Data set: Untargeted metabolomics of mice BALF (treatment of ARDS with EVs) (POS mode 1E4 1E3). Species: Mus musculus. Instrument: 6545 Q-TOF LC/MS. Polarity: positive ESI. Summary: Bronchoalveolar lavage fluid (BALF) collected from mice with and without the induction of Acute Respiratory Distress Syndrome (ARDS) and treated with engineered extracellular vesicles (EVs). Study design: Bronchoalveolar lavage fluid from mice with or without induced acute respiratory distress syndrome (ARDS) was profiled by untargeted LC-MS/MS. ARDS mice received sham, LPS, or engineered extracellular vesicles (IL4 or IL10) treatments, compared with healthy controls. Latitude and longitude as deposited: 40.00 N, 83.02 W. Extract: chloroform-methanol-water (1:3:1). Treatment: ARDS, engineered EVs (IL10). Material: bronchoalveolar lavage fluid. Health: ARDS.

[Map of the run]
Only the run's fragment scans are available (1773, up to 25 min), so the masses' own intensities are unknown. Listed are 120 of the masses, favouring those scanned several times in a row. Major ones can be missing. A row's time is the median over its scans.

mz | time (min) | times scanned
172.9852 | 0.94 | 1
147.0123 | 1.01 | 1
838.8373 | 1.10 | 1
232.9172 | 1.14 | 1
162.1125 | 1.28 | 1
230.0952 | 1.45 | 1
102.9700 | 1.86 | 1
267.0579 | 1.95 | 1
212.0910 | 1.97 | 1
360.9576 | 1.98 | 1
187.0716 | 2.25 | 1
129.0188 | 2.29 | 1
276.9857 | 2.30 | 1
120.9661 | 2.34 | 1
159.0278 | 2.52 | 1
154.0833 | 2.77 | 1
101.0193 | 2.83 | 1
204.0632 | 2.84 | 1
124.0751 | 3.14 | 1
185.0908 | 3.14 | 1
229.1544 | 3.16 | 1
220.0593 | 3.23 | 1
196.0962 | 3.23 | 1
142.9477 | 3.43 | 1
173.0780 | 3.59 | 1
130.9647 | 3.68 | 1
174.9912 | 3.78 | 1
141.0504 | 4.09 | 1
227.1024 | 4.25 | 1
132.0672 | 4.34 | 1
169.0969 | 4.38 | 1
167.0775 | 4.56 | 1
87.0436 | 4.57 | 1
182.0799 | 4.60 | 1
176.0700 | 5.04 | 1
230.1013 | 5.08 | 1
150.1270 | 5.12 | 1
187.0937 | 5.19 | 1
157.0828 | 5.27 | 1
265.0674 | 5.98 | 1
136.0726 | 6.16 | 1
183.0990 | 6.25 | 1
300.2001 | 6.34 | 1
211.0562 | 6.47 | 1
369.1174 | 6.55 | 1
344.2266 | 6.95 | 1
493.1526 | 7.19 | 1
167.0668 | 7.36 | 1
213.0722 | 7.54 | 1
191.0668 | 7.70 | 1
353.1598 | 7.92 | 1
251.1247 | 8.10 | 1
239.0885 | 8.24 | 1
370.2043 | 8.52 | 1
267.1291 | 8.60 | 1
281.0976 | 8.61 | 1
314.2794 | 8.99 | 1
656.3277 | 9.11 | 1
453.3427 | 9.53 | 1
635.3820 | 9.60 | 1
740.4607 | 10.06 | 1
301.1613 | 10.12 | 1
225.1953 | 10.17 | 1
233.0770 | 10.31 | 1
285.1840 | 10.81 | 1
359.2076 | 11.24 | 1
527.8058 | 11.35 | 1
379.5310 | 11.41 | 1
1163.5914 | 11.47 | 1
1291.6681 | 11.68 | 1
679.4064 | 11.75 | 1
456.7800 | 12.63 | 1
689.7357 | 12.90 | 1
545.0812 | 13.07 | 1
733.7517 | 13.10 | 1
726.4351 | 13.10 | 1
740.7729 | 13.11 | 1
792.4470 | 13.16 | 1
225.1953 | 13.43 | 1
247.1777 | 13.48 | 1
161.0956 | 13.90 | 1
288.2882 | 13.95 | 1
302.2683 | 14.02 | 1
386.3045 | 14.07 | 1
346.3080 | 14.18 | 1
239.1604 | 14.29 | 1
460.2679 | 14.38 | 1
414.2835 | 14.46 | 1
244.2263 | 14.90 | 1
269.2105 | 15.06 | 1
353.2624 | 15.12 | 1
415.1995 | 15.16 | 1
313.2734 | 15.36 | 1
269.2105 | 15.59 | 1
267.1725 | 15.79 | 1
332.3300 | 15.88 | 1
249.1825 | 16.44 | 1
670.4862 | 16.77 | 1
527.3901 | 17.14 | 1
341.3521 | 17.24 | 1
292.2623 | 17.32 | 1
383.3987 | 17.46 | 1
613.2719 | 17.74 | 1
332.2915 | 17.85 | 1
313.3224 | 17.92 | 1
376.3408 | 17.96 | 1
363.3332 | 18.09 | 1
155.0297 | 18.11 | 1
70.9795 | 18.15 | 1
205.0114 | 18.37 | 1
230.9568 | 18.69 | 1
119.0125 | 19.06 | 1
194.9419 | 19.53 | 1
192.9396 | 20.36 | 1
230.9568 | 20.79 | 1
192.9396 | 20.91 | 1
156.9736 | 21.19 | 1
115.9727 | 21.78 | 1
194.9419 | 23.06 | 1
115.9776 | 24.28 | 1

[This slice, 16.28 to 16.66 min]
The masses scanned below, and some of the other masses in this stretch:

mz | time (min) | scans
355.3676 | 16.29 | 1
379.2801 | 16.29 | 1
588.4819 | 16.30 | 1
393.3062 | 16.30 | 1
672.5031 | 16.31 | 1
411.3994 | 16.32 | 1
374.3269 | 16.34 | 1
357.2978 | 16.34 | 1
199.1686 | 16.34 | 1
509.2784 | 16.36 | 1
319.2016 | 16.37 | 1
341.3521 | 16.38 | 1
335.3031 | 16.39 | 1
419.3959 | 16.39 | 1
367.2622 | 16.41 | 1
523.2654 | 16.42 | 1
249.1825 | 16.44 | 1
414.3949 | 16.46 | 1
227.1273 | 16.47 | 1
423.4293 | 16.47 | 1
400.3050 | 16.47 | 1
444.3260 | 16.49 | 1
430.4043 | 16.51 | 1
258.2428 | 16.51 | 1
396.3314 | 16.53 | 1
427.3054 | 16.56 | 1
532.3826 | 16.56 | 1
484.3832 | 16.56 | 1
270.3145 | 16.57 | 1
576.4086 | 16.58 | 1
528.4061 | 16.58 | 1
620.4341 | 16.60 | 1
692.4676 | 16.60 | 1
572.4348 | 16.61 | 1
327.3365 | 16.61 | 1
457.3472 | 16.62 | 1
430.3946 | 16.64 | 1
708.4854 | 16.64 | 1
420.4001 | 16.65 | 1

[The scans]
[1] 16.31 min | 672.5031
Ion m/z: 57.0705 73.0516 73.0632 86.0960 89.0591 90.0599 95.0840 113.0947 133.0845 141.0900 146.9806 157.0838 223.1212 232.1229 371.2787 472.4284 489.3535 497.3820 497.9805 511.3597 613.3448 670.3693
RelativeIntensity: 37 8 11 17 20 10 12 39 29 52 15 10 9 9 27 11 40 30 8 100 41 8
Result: No formula scored well. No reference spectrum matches.

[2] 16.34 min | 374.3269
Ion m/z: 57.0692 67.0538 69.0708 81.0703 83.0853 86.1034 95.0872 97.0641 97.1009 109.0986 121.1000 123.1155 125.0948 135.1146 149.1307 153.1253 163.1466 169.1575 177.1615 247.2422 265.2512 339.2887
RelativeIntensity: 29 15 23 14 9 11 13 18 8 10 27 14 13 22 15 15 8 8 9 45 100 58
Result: Likely formula C21H40O4 ([M+NH4]+, ion C21H44NO4+). Class: Glycerolipids.
Fragment ions: 339.2887 C21H39O3+ (H2O + NH3 lost); 265.2512 C18H33O+; 247.2422 C18H31+; 169.1575 C11H21O+; 163.1466 C12H19+; 125.0948 C8H13O+; 123.1155 C9H15+; 121.1000 C9H13+; 97.1009 C7H13+; 97.0641 C6H9O+; 83.0853 C6H11+; 81.0703 C6H9+; 69.0708 C5H9+; 67.0538 C5H7+; 57.0692 C4H9+

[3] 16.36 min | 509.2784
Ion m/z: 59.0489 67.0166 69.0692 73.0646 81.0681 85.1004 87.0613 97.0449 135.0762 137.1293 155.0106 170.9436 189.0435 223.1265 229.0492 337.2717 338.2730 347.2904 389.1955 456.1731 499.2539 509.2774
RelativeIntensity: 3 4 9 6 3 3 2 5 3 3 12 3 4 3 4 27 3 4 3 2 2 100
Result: Best ion formula, uncertain: C29H43NaO4P+. Another ion of the same compound would help confirm this.

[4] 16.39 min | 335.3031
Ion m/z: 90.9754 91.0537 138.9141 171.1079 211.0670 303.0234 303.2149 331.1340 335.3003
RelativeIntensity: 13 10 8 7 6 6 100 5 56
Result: The ion is C19H40N2NaO+. Another ion of the same compound would help confirm this.

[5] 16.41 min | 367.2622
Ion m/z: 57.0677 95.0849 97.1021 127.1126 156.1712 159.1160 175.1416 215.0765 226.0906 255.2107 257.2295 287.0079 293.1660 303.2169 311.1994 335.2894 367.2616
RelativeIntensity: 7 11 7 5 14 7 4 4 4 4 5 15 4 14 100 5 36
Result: Best ion formula, uncertain: C25H35O2+.
Fragment ions: 367.2616 C25H35O2+ precursor; 311.1994 C21H27O2+ (C4H8 lost); 255.2107 C19H27+; 159.1160 C12H15+; 127.1126 C8H15O+; 97.1021 C7H13+; 95.0849 C7H11+

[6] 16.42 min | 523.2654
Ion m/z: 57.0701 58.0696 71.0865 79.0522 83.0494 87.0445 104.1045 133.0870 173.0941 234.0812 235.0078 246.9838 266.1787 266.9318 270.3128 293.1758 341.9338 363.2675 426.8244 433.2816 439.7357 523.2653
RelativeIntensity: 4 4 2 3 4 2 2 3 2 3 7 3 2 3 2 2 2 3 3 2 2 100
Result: No formula scored well. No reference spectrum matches.

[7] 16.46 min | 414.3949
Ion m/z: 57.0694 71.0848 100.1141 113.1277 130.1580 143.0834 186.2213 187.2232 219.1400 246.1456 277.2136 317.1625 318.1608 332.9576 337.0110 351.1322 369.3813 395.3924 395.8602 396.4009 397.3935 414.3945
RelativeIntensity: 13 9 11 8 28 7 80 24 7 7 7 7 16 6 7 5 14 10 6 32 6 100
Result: No formula scored well. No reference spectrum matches.

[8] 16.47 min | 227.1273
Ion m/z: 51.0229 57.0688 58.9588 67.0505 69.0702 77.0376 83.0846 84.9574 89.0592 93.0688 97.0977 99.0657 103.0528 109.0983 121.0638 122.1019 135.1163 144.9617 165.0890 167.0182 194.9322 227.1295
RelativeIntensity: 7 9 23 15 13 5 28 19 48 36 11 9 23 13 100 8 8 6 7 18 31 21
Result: Likely formula C12H18O4 ([M+H]+, ion C12H19O4+).
Fragment ions: 227.1295 C12H19O4+ precursor; 135.1163 C10H15+ (C2H4O4 lost); 121.0638 C8H9O+; 103.0528 C8H7+; 93.0688 C7H9+; 89.0592 C4H9O2+; 83.0846 C6H11+; 77.0376 C6H5+; 69.0702 C5H9+; 57.0688 C4H9+; 51.0229 C4H3+
Ranked candidates for C12H18O4 [M+H]+: 2-[2-(2-phenoxyethoxy)ethoxy]ethanol, OCCOCCOCCOc1ccccc1, p=0.14; not listed, p=0.86

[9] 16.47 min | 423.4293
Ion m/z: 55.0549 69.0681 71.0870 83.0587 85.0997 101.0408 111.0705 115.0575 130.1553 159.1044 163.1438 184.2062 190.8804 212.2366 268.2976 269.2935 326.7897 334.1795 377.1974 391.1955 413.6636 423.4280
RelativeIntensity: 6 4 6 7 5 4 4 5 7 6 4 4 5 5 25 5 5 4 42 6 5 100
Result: No formula scored well. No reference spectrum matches.

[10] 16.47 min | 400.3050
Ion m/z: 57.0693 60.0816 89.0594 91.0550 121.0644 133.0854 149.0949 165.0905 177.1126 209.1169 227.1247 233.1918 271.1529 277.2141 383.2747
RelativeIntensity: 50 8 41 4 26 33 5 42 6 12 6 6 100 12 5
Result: The ion is C22H42NO5+.
Fragment ions: 271.1529 C14H23O5+; 209.1169 C12H17O3+; 165.0905 C10H13O2+; 149.0949 C10H13O+; 121.0644 C8H9O+; 91.0550 C7H7+; 57.0693 C4H9+

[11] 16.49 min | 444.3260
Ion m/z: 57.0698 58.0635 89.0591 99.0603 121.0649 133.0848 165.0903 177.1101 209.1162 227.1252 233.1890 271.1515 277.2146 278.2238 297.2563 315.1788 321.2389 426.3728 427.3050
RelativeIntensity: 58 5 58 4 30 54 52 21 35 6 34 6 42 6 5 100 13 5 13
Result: [M+NH4]+ of C24H42O6, probably CC(C)(C)CC(C)(C)c1ccc(OCCOCCOCCOCCOCCO)cc1.
Fragment ions: 427.3050 C24H43O6+ (NH3 lost); 315.1788 C16H27O6+ (*c1ccc(OCCOCCOCCOCCOCCO)cc1); 297.2563 C22H33+; 271.1515 C14H23O5+; 233.1890 C16H25O+ (*CCOc1ccc(C(C)(C)CC(C)(C)C)cc1); 209.1162 C12H17O3+; 165.0903 C10H13O2+; 121.0649 C8H9O+; 57.0698 C4H9+ (*C(C)(C)C)
Ranked candidates for C24H42O6 [M+NH4]+: CC(C)(C)CC(C)(C)c1ccc(OCCOCCOCCOCCOCCO)cc1, p=0.76; not listed, p=0.24

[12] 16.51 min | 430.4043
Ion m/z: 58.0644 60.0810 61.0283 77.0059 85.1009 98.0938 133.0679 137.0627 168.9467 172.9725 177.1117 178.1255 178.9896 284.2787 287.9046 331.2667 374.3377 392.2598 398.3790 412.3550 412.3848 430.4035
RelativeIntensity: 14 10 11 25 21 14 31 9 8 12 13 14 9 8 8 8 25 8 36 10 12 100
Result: Best ion formula, uncertain: C29H52NO+.

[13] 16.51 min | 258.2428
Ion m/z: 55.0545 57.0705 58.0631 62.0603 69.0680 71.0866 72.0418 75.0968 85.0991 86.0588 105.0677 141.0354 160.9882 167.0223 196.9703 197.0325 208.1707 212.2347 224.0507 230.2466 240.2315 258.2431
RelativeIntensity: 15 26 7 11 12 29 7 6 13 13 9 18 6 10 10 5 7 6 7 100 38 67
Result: Likely formula C15H31NO2 ([M+H]+, ion C15H32NO2+). A better scan would help confirm this.
Fragment ions: 258.2431 C15H32NO2+ precursor; 240.2315 C15H30NO+ (H2O lost); 230.2466 C14H32NO+ (CO lost); 86.0588 C4H8NO+; 71.0866 C5H11+; 62.0603 C2H8NO+; 57.0705 C4H9+; 55.0545 C4H7+

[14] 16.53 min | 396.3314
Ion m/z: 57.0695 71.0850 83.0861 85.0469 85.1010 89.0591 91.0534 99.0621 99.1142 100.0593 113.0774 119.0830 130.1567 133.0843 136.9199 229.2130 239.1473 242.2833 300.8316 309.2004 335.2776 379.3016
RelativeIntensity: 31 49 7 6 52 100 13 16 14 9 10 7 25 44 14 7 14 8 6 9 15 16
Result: Likely formula C20H42O6 ([M+NH4]+, ion C20H46NO6+).
Fragment ions: 379.3016 C20H43O6+ (NH3 lost); 335.2776 C18H39O5+ (C2H7NO lost); 242.2833 C16H36N+; 239.1473 C10H23O6+; 91.0534 C7H7+; 89.0591 C4H9O2+; 85.1010 C6H13+; 83.0861 C6H11+; 71.0850 C5H11+; 57.0695 C4H9+
Ranked candidates for C20H42O6 [M+NH4]+: 2-[2-[2-[2-(2-decoxyethoxy)ethoxy]ethoxy]ethoxy]ethanol, CCCCCCCCCCOCCOCCOCCOCCOCCO, p=0.52; CCCCC(C)CCCCOCCOCCOCCOCCOCCO, p=0.06; CCCCCCC(C)CCOCCOCCOCCOCCOCCO, p=0.05; CC(C)CCCCCCCOCCOCCOCCOCCOCCO, p=0.04; CCCCCC(C)CCCOCCOCCOCCOCCOCCO, p=0.04; not listed, p=0.29

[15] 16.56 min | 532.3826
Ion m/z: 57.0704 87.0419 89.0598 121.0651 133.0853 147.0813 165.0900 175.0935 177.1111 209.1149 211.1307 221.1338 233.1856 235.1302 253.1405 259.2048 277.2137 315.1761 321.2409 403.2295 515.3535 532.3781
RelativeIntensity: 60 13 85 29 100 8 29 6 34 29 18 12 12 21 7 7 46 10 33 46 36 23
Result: [M+NH4]+ of C28H50O8, probably CC(C)(C)CC(C)(C)c1ccc(OCCOCCOCCOCCOCCOCCOCCO)cc1.
Fragment ions: 532.3781 C28H54NO8+ precursor; 515.3535 C28H51O8+ (NH3 lost); 403.2295 C20H35O8+ (*c1ccc(OCCOCCOCCOCCOCCOCCOCCO)cc1); 277.2137 C18H29O2+ (*CCOCCOc1ccc(C(C)(C)CC(C)(C)C)cc1); 259.2048 C18H27O+; 165.0900 C10H13O2+; 147.0813 C10H11O+; 121.0651 C8H9O+; 57.0704 C4H9+ (*C(C)(C)C)
Ranked candidates for C28H50O8 [M+NH4]+: CC(C)(C)CC(C)(C)c1ccc(OCCOCCOCCOCCOCCOCCOCCO)cc1, p=0.78; not listed, p=0.22

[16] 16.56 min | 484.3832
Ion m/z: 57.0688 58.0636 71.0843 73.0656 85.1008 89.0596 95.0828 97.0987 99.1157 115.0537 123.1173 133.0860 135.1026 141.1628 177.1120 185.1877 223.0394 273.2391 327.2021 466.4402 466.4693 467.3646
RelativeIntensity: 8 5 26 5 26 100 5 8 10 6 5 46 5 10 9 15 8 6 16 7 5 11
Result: Tentatively CCCCCCCCCCOCCOCCOCCOCCOCCOCCOCCO or a related isomer (C24H50O8, [M+NH4]+). Class: Organooxygen compounds.
Fragment ions: 327.2021 C14H31O8+; 177.1120 C8H17O4+; 141.1628 C10H21+; 133.0860 C6H13O3+; 123.1173 C9H15+; 115.0537 C9H7+; 99.1157 C7H15+; 89.0596 C4H9O2+; 85.1008 C6H13+; 73.0656 C4H9O+; 71.0843 C5H11+; 57.0688 C4H9+

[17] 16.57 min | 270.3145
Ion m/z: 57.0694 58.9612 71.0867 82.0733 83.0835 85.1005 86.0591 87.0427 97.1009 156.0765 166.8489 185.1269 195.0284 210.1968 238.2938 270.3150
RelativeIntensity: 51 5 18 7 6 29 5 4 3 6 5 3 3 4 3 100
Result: Best ion formula, uncertain: C18H40N+. This spectrum alone may not be enough to confirm it.
Fragment ions: 270.3150 C18H40N+ precursor; 97.1009 C7H13+; 85.1005 C6H13+; 57.0694 C4H9+

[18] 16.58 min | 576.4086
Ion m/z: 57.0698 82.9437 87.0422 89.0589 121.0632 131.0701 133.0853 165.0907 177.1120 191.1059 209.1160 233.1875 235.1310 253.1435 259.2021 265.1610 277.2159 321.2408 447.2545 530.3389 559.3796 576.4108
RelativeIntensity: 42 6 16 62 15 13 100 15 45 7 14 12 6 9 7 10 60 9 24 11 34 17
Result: [M+NH4]+ of C30H54O9; best candidate, uncertain: Anapoe-X-114, CC(C)(C)CC(C)(C)c1ccc(OCCOCCOCCOCCOCCOCCOCCOCCO)cc1.
Fragment ions: 576.4108 C30H58NO9+ precursor; 559.3796 C30H55O9+ (NH3 lost); 447.2545 C22H39O9+; 277.2159 C18H29O2+; 253.1435 C14H21O4+; 235.1310 C14H19O3+; 209.1160 C12H17O3+; 191.1059 C12H15O2+; 177.1120 C8H17O4+; 165.0907 C10H13O2+; 133.0853 C6H13O3+; 131.0701 C6H11O3+; 89.0589 C4H9O2+; 57.0698 C4H9+
Ranked candidates for C30H54O9 [M+NH4]+: Anapoe-X-114, CC(C)(C)CC(C)(C)c1ccc(OCCOCCOCCOCCOCCOCCOCCOCCO)cc1, p=0.52; CCCCCCCCc1ccc(OCCOCCOCCOCCOCCOCCOCCOCCO)cc1, p=0.11; not listed, p=0.37

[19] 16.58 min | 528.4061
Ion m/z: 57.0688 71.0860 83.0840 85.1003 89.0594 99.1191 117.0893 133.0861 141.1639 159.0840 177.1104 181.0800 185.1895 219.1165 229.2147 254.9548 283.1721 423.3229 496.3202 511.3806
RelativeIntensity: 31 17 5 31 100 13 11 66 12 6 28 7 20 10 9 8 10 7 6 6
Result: Tentatively CCCCCCCCCCOCCOCCOCCOCCOCCOCCOCCOCCO or a related isomer (C26H54O9, [M+NH4]+).
Fragment ions: 511.3806 C26H55O9+ (NH3 lost); 229.2147 C14H29O2+; 185.1895 C12H25O+; 177.1104 C8H17O4+; 141.1639 C10H21+; 133.0861 C6H13O3+; 89.0594 C4H9O2+; 85.1003 C6H13+; 71.0860 C5H11+; 57.0688 C4H9+

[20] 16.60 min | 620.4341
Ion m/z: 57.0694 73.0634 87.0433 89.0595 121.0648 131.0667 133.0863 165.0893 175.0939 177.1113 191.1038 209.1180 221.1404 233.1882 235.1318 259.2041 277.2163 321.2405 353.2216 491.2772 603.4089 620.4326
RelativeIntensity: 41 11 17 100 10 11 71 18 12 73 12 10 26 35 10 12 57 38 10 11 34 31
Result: The ion is C32H62NO10+.
Fragment ions: 620.4326 C32H62NO10+ precursor; 603.4089 C32H59O10+ (NH3 lost); 321.2405 C20H33O3+; 277.2163 C18H29O2+; 259.2041 C18H27O+; 235.1318 C14H19O3+; 233.1882 C16H25O+; 209.1180 C12H17O3+; 177.1113 C8H17O4+; 165.0893 C10H13O2+; 133.0863 C6H13O3+; 121.0648 C8H9O+; 89.0595 C4H9O2+; 87.0433 C4H7O2+; 73.0634 C4H9O+; 57.0694 C4H9+

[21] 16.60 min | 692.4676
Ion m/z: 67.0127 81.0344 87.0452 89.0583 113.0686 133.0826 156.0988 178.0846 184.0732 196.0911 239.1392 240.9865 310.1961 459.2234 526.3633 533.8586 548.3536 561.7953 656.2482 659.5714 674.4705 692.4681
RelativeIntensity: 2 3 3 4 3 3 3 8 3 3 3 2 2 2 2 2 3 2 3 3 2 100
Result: No formula scored well. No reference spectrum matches.

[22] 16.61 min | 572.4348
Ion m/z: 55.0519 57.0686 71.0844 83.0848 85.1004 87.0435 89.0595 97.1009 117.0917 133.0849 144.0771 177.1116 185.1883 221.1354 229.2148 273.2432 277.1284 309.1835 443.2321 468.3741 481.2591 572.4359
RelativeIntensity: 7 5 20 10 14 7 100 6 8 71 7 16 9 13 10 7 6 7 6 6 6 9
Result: Tentatively CCCCCCCCCCOCCOCCOCCOCCOCCOCCOCCOCCOCCO or a related isomer (C28H58O10, [M+NH4]+).
Fragment ions: 572.4359 C28H62NO10+ precursor; 277.1284 C12H21O7+; 273.2432 C16H33O3+; 229.2148 C14H29O2+; 185.1883 C12H25O+; 177.1116 C8H17O4+; 133.0849 C6H13O3+; 117.0917 C6H13O2+; 97.1009 C7H13+; 89.0595 C4H9O2+; 87.0435 C4H7O2+; 85.1004 C6H13+; 83.0848 C6H11+; 71.0844 C5H11+; 57.0686 C4H9+

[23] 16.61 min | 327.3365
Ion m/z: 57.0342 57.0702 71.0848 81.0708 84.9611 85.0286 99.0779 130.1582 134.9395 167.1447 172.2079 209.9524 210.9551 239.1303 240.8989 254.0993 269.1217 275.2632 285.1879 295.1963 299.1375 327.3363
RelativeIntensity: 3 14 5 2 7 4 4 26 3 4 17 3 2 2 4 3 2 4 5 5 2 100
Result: Best ion formula, uncertain: C20H43N2O+.

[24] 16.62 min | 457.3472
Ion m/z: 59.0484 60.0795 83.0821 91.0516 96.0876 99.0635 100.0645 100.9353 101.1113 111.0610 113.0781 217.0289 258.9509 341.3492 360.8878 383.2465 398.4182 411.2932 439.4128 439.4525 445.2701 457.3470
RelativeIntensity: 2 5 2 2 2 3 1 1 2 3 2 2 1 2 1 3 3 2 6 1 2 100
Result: Best ion formula, uncertain: C24H50NaO6+. Another ion of the same compound would help confirm this.

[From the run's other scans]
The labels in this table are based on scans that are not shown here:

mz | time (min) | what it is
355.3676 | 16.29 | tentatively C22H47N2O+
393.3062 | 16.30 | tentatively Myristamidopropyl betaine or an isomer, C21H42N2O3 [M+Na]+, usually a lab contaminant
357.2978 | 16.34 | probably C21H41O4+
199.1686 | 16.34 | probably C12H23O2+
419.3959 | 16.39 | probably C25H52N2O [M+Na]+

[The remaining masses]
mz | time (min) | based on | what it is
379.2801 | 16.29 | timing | probably [M+Na]+ of the molecule that gives 374.3269 (C21H40O4)
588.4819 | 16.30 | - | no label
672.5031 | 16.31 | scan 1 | no label
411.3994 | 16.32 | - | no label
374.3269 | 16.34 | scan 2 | probably C21H40O4 [M+NH4]+
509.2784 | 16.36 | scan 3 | tentatively C29H43NaO4P+
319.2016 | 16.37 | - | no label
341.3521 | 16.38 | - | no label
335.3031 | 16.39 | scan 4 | probably C19H40N2NaO+
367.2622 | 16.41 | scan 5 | tentatively C25H35O2+
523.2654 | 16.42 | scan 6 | no label
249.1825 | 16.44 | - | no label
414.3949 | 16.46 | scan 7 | no label
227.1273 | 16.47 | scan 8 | probably C12H18O4 [M+H]+
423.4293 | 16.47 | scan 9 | no label
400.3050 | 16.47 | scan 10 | C22H42NO5+
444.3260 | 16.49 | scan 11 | likely CC(C)(C)CC(C)(C)c1ccc(OCCOCCOCCOCCOCCO)cc1, C24H42O6 [M+NH4]+, usually a lab contaminant
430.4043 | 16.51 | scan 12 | tentatively C29H52NO+
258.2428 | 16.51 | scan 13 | probably C15H31NO2 [M+H]+
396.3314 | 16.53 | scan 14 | probably C20H42O6 [M+NH4]+
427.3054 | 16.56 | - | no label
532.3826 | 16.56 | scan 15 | likely CC(C)(C)CC(C)(C)c1ccc(OCCOCCOCCOCCOCCOCCOCCO)cc1, C28H50O8 [M+NH4]+, usually a lab contaminant
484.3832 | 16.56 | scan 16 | tentatively CCCCCCCCCCOCCOCCOCCOCCOCCOCCOCCO or an isomer, C24H50O8 [M+NH4]+, usually a lab contaminant
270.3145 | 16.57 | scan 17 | tentatively C18H40N+
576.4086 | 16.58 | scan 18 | tentatively Anapoe-X-114, C30H54O9 [M+NH4]+, usually a lab contaminant
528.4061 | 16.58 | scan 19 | tentatively CCCCCCCCCCOCCOCCOCCOCCOCCOCCOCCOCCO or an isomer, C26H54O9 [M+NH4]+, usually a lab contaminant
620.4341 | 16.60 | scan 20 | C32H62NO10+
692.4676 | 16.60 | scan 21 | no label
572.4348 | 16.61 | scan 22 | tentatively CCCCCCCCCCOCCOCCOCCOCCOCCOCCOCCOCCOCCO or an isomer, C28H58O10 [M+NH4]+, usually a lab contaminant
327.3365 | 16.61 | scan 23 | tentatively C20H43N2O+
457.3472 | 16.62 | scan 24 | tentatively C24H50NaO6+
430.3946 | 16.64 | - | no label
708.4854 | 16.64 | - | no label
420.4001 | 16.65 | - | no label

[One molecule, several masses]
- At 16.34 min, 2 masses probably come from one molecule, C21H40O4: 374.3269 [M+NH4]+ and 379.2801 [M+Na]+.